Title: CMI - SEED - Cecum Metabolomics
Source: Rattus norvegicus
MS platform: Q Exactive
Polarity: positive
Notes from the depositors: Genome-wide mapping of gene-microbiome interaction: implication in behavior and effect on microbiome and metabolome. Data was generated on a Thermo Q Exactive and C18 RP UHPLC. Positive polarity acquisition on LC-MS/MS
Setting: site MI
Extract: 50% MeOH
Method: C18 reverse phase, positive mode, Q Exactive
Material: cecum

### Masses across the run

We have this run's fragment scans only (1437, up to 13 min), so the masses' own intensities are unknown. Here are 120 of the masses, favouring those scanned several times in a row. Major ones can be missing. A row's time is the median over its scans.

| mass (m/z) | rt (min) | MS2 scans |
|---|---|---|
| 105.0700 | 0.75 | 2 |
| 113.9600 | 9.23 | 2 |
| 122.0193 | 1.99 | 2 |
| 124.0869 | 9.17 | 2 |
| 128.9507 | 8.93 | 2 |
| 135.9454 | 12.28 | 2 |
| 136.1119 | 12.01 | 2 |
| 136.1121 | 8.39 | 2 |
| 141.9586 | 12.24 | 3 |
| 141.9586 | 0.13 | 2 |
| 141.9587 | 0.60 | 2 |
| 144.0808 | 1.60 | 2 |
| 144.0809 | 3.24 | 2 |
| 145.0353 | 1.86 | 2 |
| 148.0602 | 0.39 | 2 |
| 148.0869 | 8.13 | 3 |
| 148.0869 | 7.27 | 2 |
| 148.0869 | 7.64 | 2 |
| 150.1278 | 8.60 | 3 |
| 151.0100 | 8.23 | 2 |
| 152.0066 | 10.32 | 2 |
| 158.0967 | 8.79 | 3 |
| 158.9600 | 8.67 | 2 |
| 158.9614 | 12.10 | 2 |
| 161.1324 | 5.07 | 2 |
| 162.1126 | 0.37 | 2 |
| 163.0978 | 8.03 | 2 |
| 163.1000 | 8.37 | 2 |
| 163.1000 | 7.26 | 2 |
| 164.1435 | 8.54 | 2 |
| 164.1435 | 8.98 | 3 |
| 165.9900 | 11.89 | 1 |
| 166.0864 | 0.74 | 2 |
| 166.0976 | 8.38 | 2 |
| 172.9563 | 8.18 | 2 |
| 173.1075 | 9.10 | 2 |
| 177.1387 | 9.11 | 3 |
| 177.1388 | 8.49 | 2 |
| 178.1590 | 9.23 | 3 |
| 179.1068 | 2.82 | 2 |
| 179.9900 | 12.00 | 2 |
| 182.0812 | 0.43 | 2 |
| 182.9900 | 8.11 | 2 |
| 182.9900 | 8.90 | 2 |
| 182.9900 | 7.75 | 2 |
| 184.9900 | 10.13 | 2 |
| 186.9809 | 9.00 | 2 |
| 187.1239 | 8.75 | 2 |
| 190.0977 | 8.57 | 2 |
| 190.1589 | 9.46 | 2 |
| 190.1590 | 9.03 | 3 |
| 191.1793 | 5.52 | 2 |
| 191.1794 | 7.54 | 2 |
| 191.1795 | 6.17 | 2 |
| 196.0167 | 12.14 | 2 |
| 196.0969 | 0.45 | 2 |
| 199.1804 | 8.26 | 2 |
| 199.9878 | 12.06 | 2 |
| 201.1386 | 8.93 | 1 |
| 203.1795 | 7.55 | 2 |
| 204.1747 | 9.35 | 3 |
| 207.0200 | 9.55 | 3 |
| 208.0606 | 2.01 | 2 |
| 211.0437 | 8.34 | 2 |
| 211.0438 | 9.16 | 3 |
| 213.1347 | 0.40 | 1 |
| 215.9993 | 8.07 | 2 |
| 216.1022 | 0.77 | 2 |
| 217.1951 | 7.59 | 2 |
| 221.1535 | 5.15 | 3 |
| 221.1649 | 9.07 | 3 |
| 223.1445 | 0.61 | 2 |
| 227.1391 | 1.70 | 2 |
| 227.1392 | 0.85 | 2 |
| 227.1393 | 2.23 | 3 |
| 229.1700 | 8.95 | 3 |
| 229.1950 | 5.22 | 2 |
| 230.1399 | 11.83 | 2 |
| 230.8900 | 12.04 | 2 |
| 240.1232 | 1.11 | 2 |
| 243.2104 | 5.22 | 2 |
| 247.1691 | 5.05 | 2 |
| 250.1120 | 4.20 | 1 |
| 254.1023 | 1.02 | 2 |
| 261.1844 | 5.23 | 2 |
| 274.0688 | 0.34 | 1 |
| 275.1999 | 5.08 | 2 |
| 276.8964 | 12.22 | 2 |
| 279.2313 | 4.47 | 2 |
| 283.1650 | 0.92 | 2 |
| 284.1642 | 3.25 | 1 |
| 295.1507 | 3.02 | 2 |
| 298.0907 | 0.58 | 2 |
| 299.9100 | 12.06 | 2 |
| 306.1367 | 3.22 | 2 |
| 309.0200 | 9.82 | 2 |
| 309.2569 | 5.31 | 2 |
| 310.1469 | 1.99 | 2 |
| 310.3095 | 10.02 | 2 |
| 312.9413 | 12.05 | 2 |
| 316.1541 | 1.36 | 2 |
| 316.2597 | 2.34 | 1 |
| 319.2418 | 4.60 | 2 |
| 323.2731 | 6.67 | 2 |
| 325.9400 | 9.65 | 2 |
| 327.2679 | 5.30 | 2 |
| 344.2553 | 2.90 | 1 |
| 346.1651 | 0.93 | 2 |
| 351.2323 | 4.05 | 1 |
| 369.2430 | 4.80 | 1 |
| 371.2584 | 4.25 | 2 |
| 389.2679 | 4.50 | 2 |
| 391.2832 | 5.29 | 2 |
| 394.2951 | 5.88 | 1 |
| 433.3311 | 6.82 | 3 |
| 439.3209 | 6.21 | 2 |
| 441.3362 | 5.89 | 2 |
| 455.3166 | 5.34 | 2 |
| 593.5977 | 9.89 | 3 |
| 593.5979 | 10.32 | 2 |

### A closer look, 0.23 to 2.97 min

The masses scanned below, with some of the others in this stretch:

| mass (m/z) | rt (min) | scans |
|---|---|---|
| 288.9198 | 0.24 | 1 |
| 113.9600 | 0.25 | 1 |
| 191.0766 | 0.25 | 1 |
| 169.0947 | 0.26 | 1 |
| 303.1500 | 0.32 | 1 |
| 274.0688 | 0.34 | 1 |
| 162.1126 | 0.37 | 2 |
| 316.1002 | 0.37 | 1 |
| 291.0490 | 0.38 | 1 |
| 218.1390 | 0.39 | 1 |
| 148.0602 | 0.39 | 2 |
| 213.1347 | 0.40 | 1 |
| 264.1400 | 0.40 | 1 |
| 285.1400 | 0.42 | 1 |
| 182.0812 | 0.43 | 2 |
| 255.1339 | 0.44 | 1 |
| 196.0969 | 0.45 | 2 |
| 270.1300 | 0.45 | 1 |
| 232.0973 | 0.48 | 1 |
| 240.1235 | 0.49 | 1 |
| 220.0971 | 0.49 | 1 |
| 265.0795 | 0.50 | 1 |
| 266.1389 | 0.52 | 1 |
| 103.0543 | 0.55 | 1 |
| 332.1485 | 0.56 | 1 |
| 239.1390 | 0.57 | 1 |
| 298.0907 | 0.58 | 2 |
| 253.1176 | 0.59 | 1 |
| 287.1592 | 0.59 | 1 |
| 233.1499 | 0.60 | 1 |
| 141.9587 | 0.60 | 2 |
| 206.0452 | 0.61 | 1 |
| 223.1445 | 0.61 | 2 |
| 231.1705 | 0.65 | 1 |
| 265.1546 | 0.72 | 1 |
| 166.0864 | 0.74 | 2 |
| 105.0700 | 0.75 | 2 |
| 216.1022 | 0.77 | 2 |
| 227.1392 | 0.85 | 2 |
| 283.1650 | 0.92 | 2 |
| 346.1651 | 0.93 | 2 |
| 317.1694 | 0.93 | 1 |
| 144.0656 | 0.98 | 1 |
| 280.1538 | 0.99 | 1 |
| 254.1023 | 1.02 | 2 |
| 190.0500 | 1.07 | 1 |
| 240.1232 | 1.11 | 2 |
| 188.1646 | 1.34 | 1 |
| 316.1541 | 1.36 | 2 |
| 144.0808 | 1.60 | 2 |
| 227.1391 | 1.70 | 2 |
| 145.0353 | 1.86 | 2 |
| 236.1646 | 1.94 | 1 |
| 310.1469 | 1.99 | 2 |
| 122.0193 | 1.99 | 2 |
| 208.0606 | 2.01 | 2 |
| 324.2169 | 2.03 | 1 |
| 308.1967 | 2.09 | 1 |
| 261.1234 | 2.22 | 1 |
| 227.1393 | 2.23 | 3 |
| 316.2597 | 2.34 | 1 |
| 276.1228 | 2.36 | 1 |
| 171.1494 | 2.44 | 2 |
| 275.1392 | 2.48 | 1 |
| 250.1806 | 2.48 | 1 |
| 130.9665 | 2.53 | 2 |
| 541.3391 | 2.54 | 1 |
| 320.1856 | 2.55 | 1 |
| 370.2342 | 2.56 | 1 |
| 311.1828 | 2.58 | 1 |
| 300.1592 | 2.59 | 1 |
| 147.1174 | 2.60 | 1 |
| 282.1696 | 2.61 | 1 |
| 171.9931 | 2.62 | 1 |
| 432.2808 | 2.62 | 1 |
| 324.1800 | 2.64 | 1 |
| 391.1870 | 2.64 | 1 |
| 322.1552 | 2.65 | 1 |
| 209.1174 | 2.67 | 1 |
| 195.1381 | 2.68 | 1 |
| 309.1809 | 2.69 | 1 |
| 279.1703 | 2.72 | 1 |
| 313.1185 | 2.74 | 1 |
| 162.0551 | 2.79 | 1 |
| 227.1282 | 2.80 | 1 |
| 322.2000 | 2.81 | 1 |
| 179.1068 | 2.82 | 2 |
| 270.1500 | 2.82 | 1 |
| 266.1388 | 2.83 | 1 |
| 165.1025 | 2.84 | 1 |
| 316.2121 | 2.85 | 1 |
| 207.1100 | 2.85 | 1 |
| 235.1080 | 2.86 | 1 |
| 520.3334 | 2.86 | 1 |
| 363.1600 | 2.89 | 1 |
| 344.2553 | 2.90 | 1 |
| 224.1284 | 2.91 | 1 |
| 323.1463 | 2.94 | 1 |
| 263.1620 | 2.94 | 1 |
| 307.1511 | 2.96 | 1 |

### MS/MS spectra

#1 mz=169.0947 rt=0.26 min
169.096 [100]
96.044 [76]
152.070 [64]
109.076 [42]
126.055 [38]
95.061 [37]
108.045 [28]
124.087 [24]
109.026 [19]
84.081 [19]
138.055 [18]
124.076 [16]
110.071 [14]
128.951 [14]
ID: Tentative composition C8H13N2O2+.
Assigned peaks:
169.096 = C8H13N2O2+ precursor
152.070 = C8H10NO2+ (NH3 lost)
138.055 = C7H8NO2+ (CH5N lost)
126.055 = C6H8NO2+ (C2H5N lost)
124.076 = C7H10NO+ (CH3NO lost)
109.076 = C6H9N2+ (C2H4O2 lost)
108.045 = C6H6NO+ (C2H7NO lost)
96.044 = C5H6NO+ (C3H7NO lost)
95.061 = C5H7N2+ (C3H6O2 lost)
84.081 = C5H10N+ (C3H3NO2 lost)

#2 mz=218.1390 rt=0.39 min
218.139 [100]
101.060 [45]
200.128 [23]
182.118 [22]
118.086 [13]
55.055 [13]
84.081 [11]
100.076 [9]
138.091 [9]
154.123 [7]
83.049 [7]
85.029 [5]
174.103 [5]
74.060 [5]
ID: Ion formula C10H20NO4+; adduct and structure open.
Assigned peaks:
218.139 = C10H20NO4+ precursor
200.128 = C10H18NO3+ (H2O lost)
182.118 = C10H16NO2+ (2 H2O lost)
154.123 = C9H16NO+ (CH2O2 + H2O lost)
138.091 = C8H12NO+
118.086 = C5H12NO2+ (C5H8O2 lost)
101.060 = C5H9O2+ (C5H11NO2 lost)
100.076 = C5H10NO+ (C5H10O3 lost)
85.029 = C4H5O2+ (C6H15NO2 lost)
84.081 = C5H10N+ (C5H10O4 lost)
83.049 = C5H7O+ (C5H13NO3 lost)
74.060 = C3H8NO+ (C7H12O3 lost)
55.055 = C4H7+ (C6H13NO4 lost)

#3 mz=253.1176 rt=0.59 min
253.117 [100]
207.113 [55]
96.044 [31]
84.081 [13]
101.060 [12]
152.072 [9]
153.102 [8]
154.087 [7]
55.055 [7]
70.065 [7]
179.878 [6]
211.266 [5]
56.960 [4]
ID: Tentative composition C12H17N2O4+.
Assigned peaks:
253.117 = C12H17N2O4+ precursor
207.113 = C11H15N2O2+ (CH2O2 lost)
154.087 = C8H12NO2+ (C4H5NO2 lost)
153.102 = C8H13N2O+ (C4H4O3 lost)
101.060 = C5H9O2+ (C7H8N2O2 lost)
96.044 = C5H6NO+ (C7H11NO3 lost)
84.081 = C5H10N+ (C7H7NO4 lost)
70.065 = C4H8N+ (C8H9NO4 lost)
55.055 = C4H7+ (C8H10N2O4 lost)

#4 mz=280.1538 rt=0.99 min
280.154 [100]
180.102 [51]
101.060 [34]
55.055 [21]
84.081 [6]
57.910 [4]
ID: Tentative composition C15H22NO4+. A better scan would help confirm this.
Assigned peaks:
280.154 = C15H22NO4+ precursor
180.102 = C10H14NO2+ (C5H8O2 lost)
101.060 = C5H9O2+ (C10H13NO2 lost)
84.081 = C5H10N+ (C10H12O4 lost)
55.055 = C4H7+

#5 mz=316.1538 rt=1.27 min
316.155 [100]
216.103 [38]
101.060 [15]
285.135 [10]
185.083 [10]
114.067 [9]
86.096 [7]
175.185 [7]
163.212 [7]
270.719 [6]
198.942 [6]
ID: Ion formula C18H22NO4+; adduct and structure open.
Assigned peaks:
316.155 = C18H22NO4+ precursor
285.135 = C17H19NO3+•
216.103 = C13H14NO2+ (C5H8O2 lost)
185.083 = C12H11NO+•
101.060 = C5H9O2+
86.096 = C5H12N+

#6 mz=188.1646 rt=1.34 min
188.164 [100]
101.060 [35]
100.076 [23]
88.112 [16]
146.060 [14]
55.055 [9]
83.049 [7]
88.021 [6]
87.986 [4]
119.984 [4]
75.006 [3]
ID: C10H22NO2+; most likely C10H21NO2 as [M+H]+. No structure assigned.
Assigned peaks:
188.164 = C10H22NO2+ precursor
101.060 = C5H9O2+ (C5H13N lost)
100.076 = C5H10NO+ (C5H12O lost)
88.112 = C5H14N+ (C5H8O2 lost)
83.049 = C5H7O+
55.055 = C4H7+ (C6H15NO2 lost)

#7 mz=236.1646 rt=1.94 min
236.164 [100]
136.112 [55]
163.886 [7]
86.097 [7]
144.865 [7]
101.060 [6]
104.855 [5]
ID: Tentative composition C14H22NO2+.
Assigned peaks:
236.164 = C14H22NO2+ precursor
136.112 = C9H14N+ (C5H8O2 lost)
101.060 = C5H9O2+ (C9H13N lost)
86.097 = C5H12N+ (C9H10O2 lost)

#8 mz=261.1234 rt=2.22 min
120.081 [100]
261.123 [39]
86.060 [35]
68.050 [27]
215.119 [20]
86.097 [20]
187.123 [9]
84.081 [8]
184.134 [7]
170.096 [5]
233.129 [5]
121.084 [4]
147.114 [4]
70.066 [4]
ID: [M+H]+ of C14H16N2O3; probably cyclo(-L-Phe-D-6-Hyp), O=C1C(Cc2ccccc2)N=C(O)C2(O)CCCN12 or a near isomer.
Assigned peaks:
261.123 = C14H17N2O3+ precursor
233.129 = C13H17N2O2+ (CO lost)
215.119 = C13H15N2O+ (CH2O2 lost)
187.123 = C12H15N2+ (C2H2O3 lost)
170.096 = C12H12N+ (C2H5NO3 lost)
120.081 = C8H10N+ (C6H7NO3 lost)
86.097 = C5H12N+ (C9H5NO3 lost)
86.060 = C4H8NO+ (C10H9NO2 lost)
84.081 = C5H10N+ (C9H7NO3 lost)
70.066 = C4H8N+ (C10H9NO3 lost)
68.050 = C4H6N+ (C10H11NO3 lost)

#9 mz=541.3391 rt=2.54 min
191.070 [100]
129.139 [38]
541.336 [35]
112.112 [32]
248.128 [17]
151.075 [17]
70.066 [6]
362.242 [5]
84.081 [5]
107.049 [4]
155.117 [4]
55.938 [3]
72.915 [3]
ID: C30H45N4O5+; most likely C30H44N4O5 as [M+H]+. No structure assigned.
Assigned peaks:
541.336 = C30H45N4O5+ precursor
362.242 = C20H32N3O3+ (C10H13NO2 lost)
248.128 = C14H18NO3+
191.070 = C11H11O3+
155.117 = C8H15N2O+
151.075 = C9H11O2+
129.139 = C7H17N2+
112.112 = C7H14N+
107.049 = C7H7O+
84.081 = C5H10N+
70.066 = C4H8N+

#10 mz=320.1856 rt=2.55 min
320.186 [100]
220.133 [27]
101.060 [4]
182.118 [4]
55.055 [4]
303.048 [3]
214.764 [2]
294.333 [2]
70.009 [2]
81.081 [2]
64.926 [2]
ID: C18H26NO4+; most likely C18H25NO4 as [M+H]+. No structure assigned. A better scan would help confirm this.
Assigned peaks:
320.186 = C18H26NO4+ precursor
220.133 = C13H18NO2+ (C5H8O2 lost)
182.118 = C10H16NO2+ (C8H10O2 lost)
101.060 = C5H9O2+
55.055 = C4H7+

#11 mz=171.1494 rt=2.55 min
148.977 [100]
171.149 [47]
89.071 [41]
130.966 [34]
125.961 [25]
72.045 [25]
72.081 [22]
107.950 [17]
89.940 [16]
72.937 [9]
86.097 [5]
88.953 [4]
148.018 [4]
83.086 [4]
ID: Tentative composition C9H19N2O+. Much of the strong signal is not assigned to this ion.

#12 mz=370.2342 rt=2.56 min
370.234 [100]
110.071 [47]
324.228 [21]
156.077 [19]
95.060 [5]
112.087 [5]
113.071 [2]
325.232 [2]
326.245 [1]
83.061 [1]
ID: Tentative composition C18H32N3O5+.
Assigned peaks:
370.234 = C18H32N3O5+ precursor
324.228 = C17H30N3O3+ (CH2O2 lost)
156.077 = C6H10N3O2+
113.071 = C5H9N2O+
112.087 = C5H10N3+
110.071 = C5H8N3+
95.060 = C5H7N2+

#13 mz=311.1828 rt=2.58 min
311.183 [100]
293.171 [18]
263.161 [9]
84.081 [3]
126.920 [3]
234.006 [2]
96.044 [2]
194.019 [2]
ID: Small ions: 96.044 C5H6NO+, 84.081 C5H10N+. Commonly read as 84.081 (lysine or pipecolate immonium), though other structures fit. No confident formula. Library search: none.

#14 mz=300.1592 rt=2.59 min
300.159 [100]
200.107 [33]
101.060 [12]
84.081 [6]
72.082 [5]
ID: Ion formula C18H22NO3+; adduct and structure open.
Assigned peaks:
300.159 = C18H22NO3+ precursor
200.107 = C13H14NO+ (C5H8O2 lost)
101.060 = C5H9O2+ (C13H13NO lost)
84.081 = C5H10N+
72.082 = C4H10N+

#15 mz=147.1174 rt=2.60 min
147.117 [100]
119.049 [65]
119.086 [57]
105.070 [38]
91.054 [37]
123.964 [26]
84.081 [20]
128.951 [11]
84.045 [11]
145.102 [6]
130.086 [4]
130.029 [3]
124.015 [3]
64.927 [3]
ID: Mass differences fit C2H4 to 119.086, C3H6 to 105.070, C4H8 to 91.054. Small ions: 145.102 C11H13+, 119.086 C9H11+, 105.070 C8H9+, 91.054 C7H7+. Commonly read as 91.054 (benzyl or tropylium), though other structures fit. No confident formula. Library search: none.

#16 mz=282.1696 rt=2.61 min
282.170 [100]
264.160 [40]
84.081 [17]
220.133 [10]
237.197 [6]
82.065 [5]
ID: C15H24NO4+; most likely C15H23NO4 as [M+H]+. No structure assigned.
Ranked candidates for C15H23NO4 [M+H]+:
ethyl 4-[bis(2-hydroxypropyl)amino]benzoate, CCOC(=O)c1ccc(N(CC(C)O)CC(C)O)cc1 (0.16)
not listed (0.84)
Assigned peaks:
282.170 = C15H24NO4+ precursor
264.160 = C15H22NO3+ (H2O lost)
220.133 = C13H18NO2+ (C2H6O2 lost)
84.081 = C5H10N+ (C10H14O4 lost)
82.065 = C5H8N+

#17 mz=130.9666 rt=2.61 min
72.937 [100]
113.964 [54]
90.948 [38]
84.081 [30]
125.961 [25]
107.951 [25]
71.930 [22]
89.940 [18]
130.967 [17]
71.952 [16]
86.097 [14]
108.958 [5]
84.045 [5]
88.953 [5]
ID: Reads as inorganic or metal-containing ion.

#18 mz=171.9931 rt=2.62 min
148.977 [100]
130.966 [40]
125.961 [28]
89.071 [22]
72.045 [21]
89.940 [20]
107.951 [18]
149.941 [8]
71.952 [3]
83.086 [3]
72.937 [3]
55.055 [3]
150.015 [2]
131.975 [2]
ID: Reads as inorganic or metal-containing ion.

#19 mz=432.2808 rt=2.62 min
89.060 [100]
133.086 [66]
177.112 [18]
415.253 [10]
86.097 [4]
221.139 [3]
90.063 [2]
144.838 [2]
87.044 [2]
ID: Likely Nonaethylene glycol, OCCOCCOCCOCCOCCOCCOCCOCCOCCO (C18H38O10, [M+NH4]+).
Ranked candidates for C18H38O10 [M+NH4]+:
Nonaethylene glycol, OCCOCCOCCOCCOCCOCCOCCOCCOCCO (0.87)
not listed (0.13)
Assigned peaks:
415.253 = C18H39O10+ (NH3 lost)
177.112 = C8H17O4+
133.086 = C6H13O3+
89.060 = C4H9O2+

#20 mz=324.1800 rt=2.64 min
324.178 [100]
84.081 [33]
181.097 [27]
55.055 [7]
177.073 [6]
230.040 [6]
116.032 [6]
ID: Small ions: 84.081 C5H10N+, 55.055 C4H7+. Commonly read as 84.081 (lysine or pipecolate immonium), though other structures fit. No confident formula. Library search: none.

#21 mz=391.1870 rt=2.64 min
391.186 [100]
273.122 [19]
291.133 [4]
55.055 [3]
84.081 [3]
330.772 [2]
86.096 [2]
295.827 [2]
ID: Tentative composition C20H27N2O6+. A better scan would help confirm this.
Assigned peaks:
391.186 = C20H27N2O6+ precursor
291.133 = C15H19N2O4+ (C5H8O2 lost)
273.122 = C15H17N2O3+ (C5H10O3 lost)
86.096 = C5H12N+
84.081 = C5H10N+
55.055 = C4H7+

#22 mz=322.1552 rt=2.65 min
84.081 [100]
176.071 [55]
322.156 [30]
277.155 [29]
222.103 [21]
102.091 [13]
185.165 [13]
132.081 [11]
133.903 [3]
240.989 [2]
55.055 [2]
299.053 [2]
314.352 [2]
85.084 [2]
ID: Tentative formulas, best first: C19H20N3O2+ 0.81. If right, neutral C19H19N3O2, [M+H]+. If C19H20N3O2+: fragments: 222.103 C14H12N3+, 176.071 C10H10NO2+, 132.081 C9H10N+, 102.091 C5H12NO+, 84.081 C5H10N+. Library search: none.

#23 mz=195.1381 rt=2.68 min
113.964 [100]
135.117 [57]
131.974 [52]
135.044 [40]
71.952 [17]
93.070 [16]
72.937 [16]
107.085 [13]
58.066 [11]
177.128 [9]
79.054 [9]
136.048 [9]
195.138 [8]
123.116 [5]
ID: C12H19O2+; most likely C12H18O2 as [M+H]+. No structure assigned. Much of the strong signal is not assigned to this ion.

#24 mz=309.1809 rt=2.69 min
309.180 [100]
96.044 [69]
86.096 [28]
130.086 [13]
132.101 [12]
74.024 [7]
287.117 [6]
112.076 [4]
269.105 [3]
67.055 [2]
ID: Tentative composition C16H25N2O4+. A better scan would help confirm this.
Assigned peaks:
309.180 = C16H25N2O4+ precursor
132.101 = C6H14NO2+ (C10H11NO2 lost)
130.086 = C6H12NO2+ (C10H13NO2 lost)
112.076 = C6H10NO+ (C10H15NO3 lost)
96.044 = C5H6NO+
86.096 = C5H12N+
74.024 = C2H4NO2+

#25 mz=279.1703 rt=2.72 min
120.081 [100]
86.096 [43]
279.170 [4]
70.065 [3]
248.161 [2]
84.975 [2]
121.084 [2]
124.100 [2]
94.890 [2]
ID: [M+H]+ of C15H22N2O3; a weak lead is H-Phe-Leu-OH, CC(C)CC(NC(=O)C(N)Cc1ccccc1)C(=O)O or something close to it.
Assigned peaks:
279.170 = C15H23N2O3+ precursor
120.081 = C8H10N+ (C7H13NO3 lost)
86.096 = C5H12N+ (C10H11NO3 lost)

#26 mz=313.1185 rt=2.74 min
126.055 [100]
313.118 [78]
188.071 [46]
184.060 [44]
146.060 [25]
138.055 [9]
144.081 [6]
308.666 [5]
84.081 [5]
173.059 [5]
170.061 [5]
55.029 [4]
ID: Tentatively Calipyridone C, Cc1cc(O)cc(=O)n1C(Cc1c[nH]c2ccccc12)C(=O)O (C17H16N2O4, [M+H]+).
Ranked candidates for C17H16N2O4 [M+H]+:
Calipyridone C, Cc1cc(O)cc(=O)n1C(Cc1c[nH]c2ccccc12)C(=O)O (0.51)
not listed (0.49)
Assigned peaks:
313.118 = C17H17N2O4+ precursor
188.071 = C11H10NO2+ (C6H7NO2 lost)
184.060 = C8H10NO4+ (C9H7N lost)
173.059 = C11H9O2+ (C6H8N2O2 lost)
170.061 = C11H8NO+ (C6H9NO3 lost)
146.060 = C9H8NO+ (C8H9NO3 lost)
144.081 = C10H10N+ (C7H7NO4 lost)
138.055 = C7H8NO2+ (C10H9NO2 lost)
126.055 = C6H8NO2+ (C11H9NO2 lost)
84.081 = C5H10N+

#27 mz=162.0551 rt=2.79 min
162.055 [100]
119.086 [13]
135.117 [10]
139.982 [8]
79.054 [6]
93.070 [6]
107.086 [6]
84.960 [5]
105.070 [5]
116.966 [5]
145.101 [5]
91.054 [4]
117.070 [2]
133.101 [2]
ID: Tentative composition C9H8NO2+.

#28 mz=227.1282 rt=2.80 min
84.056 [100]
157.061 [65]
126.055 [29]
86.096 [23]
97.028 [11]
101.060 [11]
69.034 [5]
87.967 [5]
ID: Small ions: 157.061 C6H9N2O3+, 101.060 C5H9O2+, 97.028 C5H5O2+, 86.096 C5H12N+, 84.056 C3H6N3+, 69.034 C4H5O+. Commonly read as 86.096 (leucine or isoleucine immonium), though other structures fit. No confident formula. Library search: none.

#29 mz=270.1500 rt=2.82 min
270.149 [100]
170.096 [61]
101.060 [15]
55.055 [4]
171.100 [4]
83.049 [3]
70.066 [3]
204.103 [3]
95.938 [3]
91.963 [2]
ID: C17H20NO2+; most likely C17H20NO2 as [M]+. No structure assigned.
Ranked candidates for C17H20NO2 [M]+:
O=C(O)CCCC[n+]1ccc(Cc2ccccc2)cc1 (in silico) (0.09)
O=C(O)CCCC[n+]1cccc(Cc2ccccc2)c1 (in silico) (0.08)
not listed (0.83)
Assigned peaks:
270.149 = C17H20NO2+ precursor
170.096 = C12H12N+ (C5H8O2 lost)
101.060 = C5H9O2+ (C12H11N lost)
83.049 = C5H7O+ (C12H13NO lost)
70.066 = C4H8N+
55.055 = C4H7+

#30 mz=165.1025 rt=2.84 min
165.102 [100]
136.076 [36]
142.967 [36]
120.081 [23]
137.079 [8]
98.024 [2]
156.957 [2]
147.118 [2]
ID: Tentative composition C9H13N2O+.
Ranked candidates for C9H12N2O [M+H]+:
NC(=O)C(N)Cc1ccccc1 (0.21)
Kynuramine, NCCC(=O)c1ccccc1N (0.05)
not listed (0.74)
Assigned peaks:
165.102 = C9H13N2O+ precursor
136.076 = C8H10NO+ (CH3N lost)
120.081 = C8H10N+ (CH3NO lost)

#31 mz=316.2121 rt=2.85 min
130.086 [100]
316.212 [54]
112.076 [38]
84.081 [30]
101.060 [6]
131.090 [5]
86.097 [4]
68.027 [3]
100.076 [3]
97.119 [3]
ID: C16H30NO5+; most likely C16H29NO5 as [M+H]+. No structure assigned.
Assigned peaks:
316.212 = C16H30NO5+ precursor
130.086 = C6H12NO2+ (C10H18O3 lost)
112.076 = C6H10NO+
101.060 = C5H9O2+
84.081 = C5H10N+

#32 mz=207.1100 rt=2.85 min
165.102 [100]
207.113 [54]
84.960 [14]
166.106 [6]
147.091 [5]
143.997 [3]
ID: C11H15N2O2+; most likely C11H14N2O2 as [M+H]+. No structure assigned.
Assigned peaks:
207.113 = C11H15N2O2+ precursor
165.102 = C9H13N2O+ (C2H2O lost)
147.091 = C9H11N2+ (C2H4O2 lost)

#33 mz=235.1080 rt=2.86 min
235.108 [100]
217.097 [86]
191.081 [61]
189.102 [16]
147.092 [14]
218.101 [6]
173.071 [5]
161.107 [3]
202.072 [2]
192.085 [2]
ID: Tentatively 4-(2-hydroxyethyl)-6,7-dimethyl-1H-quinoxaline-2,3-dione, Cc1cc2[nH]c(=O)c(=O)n(CCO)c2cc1C (C12H14N2O3, [M+H]+).
Ranked candidates for C12H14N2O3 [M+H]+:
4-(2-hydroxyethyl)-6,7-dimethyl-1H-quinoxaline-2,3-dione, Cc1cc2[nH]c(=O)c(=O)n(CCO)c2cc1C (0.56)
not listed (0.44)
Assigned peaks:
235.108 = C12H15N2O3+ precursor
217.097 = C12H13N2O2+ (H2O lost)
191.081 = C10H11N2O2+ (C2H4O lost)
189.102 = C11H13N2O+ (CH2O2 lost)
173.071 = C10H9N2O+ (C2H6O2 lost)
147.092 = C9H11N2+ (C3H4O3 lost)

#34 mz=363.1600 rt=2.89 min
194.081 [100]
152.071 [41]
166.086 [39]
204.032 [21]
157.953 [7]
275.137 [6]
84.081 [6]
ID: Small ions: 152.071 C8H10NO2+, 84.081 C5H10N+. No confident formula. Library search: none.

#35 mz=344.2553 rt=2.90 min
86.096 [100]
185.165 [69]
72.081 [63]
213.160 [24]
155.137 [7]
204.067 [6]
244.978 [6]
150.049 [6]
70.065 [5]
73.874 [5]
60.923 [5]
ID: C17H34N3O4+; most likely C17H33N3O4 as [M+H]+. No structure assigned.
Ranked candidates for C17H33N3O4 [M+H]+:
Val-Ile-Ile, CCC(C)C(NC(=O)C(NC(=O)C(N)C(C)C)C(C)CC)C(=O)O (0.06)
Val-Ile-Leu, CCC(C)C(NC(=O)C(N)C(C)C)C(=O)NC(CC(C)C)C(=O)O (0.04)
Val-Leu-Ile, CCC(C)C(NC(=O)C(CC(C)C)NC(=O)C(N)C(C)C)C(=O)O (0.03)
not listed (0.87)
Assigned peaks:
213.160 = C11H21N2O2+ (C6H13NO2 lost)
185.165 = C10H21N2O+ (C7H13NO3 lost)
86.096 = C5H12N+
72.081 = C4H10N+
70.065 = C4H8N+

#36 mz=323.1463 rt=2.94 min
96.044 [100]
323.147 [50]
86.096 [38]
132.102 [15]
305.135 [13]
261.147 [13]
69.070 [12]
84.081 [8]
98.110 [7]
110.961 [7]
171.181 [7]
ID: Mass differences fit H2O to 305.135. Small ions: 132.102 C6H14NO2+, 96.044 C5H6NO+, 86.096 C5H12N+, 84.081 C5H10N+, 69.070 C5H9+. Commonly read as 86.096 (leucine or isoleucine immonium), though other structures fit. No confident formula. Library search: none.

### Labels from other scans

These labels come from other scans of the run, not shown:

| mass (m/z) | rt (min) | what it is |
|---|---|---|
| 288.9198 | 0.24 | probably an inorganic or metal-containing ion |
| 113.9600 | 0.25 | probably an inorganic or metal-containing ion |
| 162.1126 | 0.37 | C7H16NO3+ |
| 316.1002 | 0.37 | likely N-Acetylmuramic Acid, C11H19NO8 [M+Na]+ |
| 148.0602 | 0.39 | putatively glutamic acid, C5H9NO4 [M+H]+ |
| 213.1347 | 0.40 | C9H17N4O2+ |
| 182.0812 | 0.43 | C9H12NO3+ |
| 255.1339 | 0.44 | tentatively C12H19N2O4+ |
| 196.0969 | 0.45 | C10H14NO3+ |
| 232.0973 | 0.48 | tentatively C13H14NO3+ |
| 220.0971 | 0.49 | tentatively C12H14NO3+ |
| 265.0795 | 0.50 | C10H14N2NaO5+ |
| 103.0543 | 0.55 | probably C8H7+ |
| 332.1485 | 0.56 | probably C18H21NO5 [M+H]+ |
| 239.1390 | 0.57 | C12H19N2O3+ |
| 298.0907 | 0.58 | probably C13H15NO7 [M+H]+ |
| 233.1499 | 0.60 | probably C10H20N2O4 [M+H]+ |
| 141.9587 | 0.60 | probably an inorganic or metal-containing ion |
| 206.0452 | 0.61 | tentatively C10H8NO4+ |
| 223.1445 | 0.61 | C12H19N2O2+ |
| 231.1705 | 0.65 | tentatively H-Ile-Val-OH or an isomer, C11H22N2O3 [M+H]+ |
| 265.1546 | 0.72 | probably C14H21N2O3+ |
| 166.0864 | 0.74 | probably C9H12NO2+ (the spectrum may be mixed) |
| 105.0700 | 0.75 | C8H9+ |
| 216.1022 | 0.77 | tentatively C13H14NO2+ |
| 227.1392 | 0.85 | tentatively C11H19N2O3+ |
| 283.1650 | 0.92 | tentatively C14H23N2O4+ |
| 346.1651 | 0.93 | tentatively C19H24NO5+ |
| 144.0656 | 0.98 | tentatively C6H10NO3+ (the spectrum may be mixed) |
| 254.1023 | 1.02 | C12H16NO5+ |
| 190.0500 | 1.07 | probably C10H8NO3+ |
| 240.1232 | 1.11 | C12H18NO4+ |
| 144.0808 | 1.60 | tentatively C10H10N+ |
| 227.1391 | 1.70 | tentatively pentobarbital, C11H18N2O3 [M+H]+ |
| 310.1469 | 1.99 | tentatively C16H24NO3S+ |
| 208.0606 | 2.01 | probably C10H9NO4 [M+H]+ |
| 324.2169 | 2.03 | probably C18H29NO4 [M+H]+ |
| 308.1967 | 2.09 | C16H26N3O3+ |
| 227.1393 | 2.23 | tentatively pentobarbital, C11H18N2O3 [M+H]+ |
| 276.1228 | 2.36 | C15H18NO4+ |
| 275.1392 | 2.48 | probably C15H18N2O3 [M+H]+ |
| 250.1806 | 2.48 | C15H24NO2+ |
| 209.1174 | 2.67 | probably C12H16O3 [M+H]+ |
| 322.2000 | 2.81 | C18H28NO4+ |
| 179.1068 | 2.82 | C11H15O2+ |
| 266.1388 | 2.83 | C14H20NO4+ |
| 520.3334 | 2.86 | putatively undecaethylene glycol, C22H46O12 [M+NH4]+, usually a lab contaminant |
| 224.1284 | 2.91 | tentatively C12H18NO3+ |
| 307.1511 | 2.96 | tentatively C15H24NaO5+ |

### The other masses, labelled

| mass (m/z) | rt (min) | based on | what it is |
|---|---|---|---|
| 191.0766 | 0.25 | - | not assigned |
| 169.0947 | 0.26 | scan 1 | tentatively C8H13N2O2+ |
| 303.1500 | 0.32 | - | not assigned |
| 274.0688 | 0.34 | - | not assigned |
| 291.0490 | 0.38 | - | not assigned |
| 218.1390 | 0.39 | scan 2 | C10H20NO4+ |
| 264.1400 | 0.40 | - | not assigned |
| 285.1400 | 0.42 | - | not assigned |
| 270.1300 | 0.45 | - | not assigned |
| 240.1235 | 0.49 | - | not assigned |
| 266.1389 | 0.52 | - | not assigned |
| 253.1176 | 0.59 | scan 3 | tentatively C12H17N2O4+ |
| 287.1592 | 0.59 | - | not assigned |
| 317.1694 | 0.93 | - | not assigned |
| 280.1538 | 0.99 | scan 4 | tentatively C15H22NO4+ |
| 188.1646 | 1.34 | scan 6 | probably C10H21NO2 [M+H]+ |
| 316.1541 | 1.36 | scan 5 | C18H22NO4+ |
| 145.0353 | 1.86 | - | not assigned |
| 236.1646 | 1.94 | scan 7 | tentatively C14H22NO2+ |
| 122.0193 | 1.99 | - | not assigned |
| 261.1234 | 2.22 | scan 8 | likely cyclo(-L-Phe-D-6-Hyp) or an isomer, C14H16N2O3 [M+H]+ |
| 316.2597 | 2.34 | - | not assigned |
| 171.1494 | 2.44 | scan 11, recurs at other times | tentatively C9H19N2O+ (the spectrum may be mixed) (perhaps background, or a peak's tail) |
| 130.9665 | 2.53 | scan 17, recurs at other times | probably an inorganic or metal-containing ion (perhaps background, or a peak's tail) |
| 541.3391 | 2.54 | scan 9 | probably C30H44N4O5 [M+H]+ |
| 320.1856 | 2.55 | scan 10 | probably C18H25NO4 [M+H]+ |
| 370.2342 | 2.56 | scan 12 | tentatively C18H32N3O5+ |
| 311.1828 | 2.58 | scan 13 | not assigned |
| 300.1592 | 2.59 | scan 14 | C18H22NO3+ |
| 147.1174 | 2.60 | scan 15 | not assigned |
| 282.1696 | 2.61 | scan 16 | probably C15H23NO4 [M+H]+ |
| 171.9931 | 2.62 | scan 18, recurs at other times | probably an inorganic or metal-containing ion (perhaps background, or a peak's tail) |
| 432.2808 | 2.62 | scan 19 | likely Nonaethylene glycol, C18H38O10 [M+NH4]+, usually a lab contaminant |
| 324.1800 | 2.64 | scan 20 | not assigned |
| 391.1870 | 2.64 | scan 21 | tentatively C20H27N2O6+ |
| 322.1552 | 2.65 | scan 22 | not assigned |
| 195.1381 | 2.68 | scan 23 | probably C12H18O2 [M+H]+ (the spectrum may be mixed) |
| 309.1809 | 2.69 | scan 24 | tentatively C16H25N2O4+ |
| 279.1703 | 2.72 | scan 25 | tentatively H-Phe-Leu-OH or an isomer, C15H22N2O3 [M+H]+ |
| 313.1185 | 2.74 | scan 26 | tentatively Calipyridone C, C17H16N2O4 [M+H]+ |
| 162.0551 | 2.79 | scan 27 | tentatively C9H8NO2+ |
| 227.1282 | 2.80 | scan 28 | not assigned |
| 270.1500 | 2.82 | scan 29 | probably C17H20NO2 [M]+ |
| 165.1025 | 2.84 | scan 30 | tentatively C9H13N2O+ |
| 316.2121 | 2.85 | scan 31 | probably C16H29NO5 [M+H]+ |
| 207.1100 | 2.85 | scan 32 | probably C11H14N2O2 [M+H]+ |
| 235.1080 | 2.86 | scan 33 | tentatively 4-(2-hydroxyethyl)-6,7-dimethyl-1H-quinoxaline-2,3-dione, C12H14N2O3 [M+H]+ |
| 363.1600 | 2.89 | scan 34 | not assigned |
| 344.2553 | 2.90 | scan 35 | probably C17H33N3O4 [M+H]+ |
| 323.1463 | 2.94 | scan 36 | not assigned |
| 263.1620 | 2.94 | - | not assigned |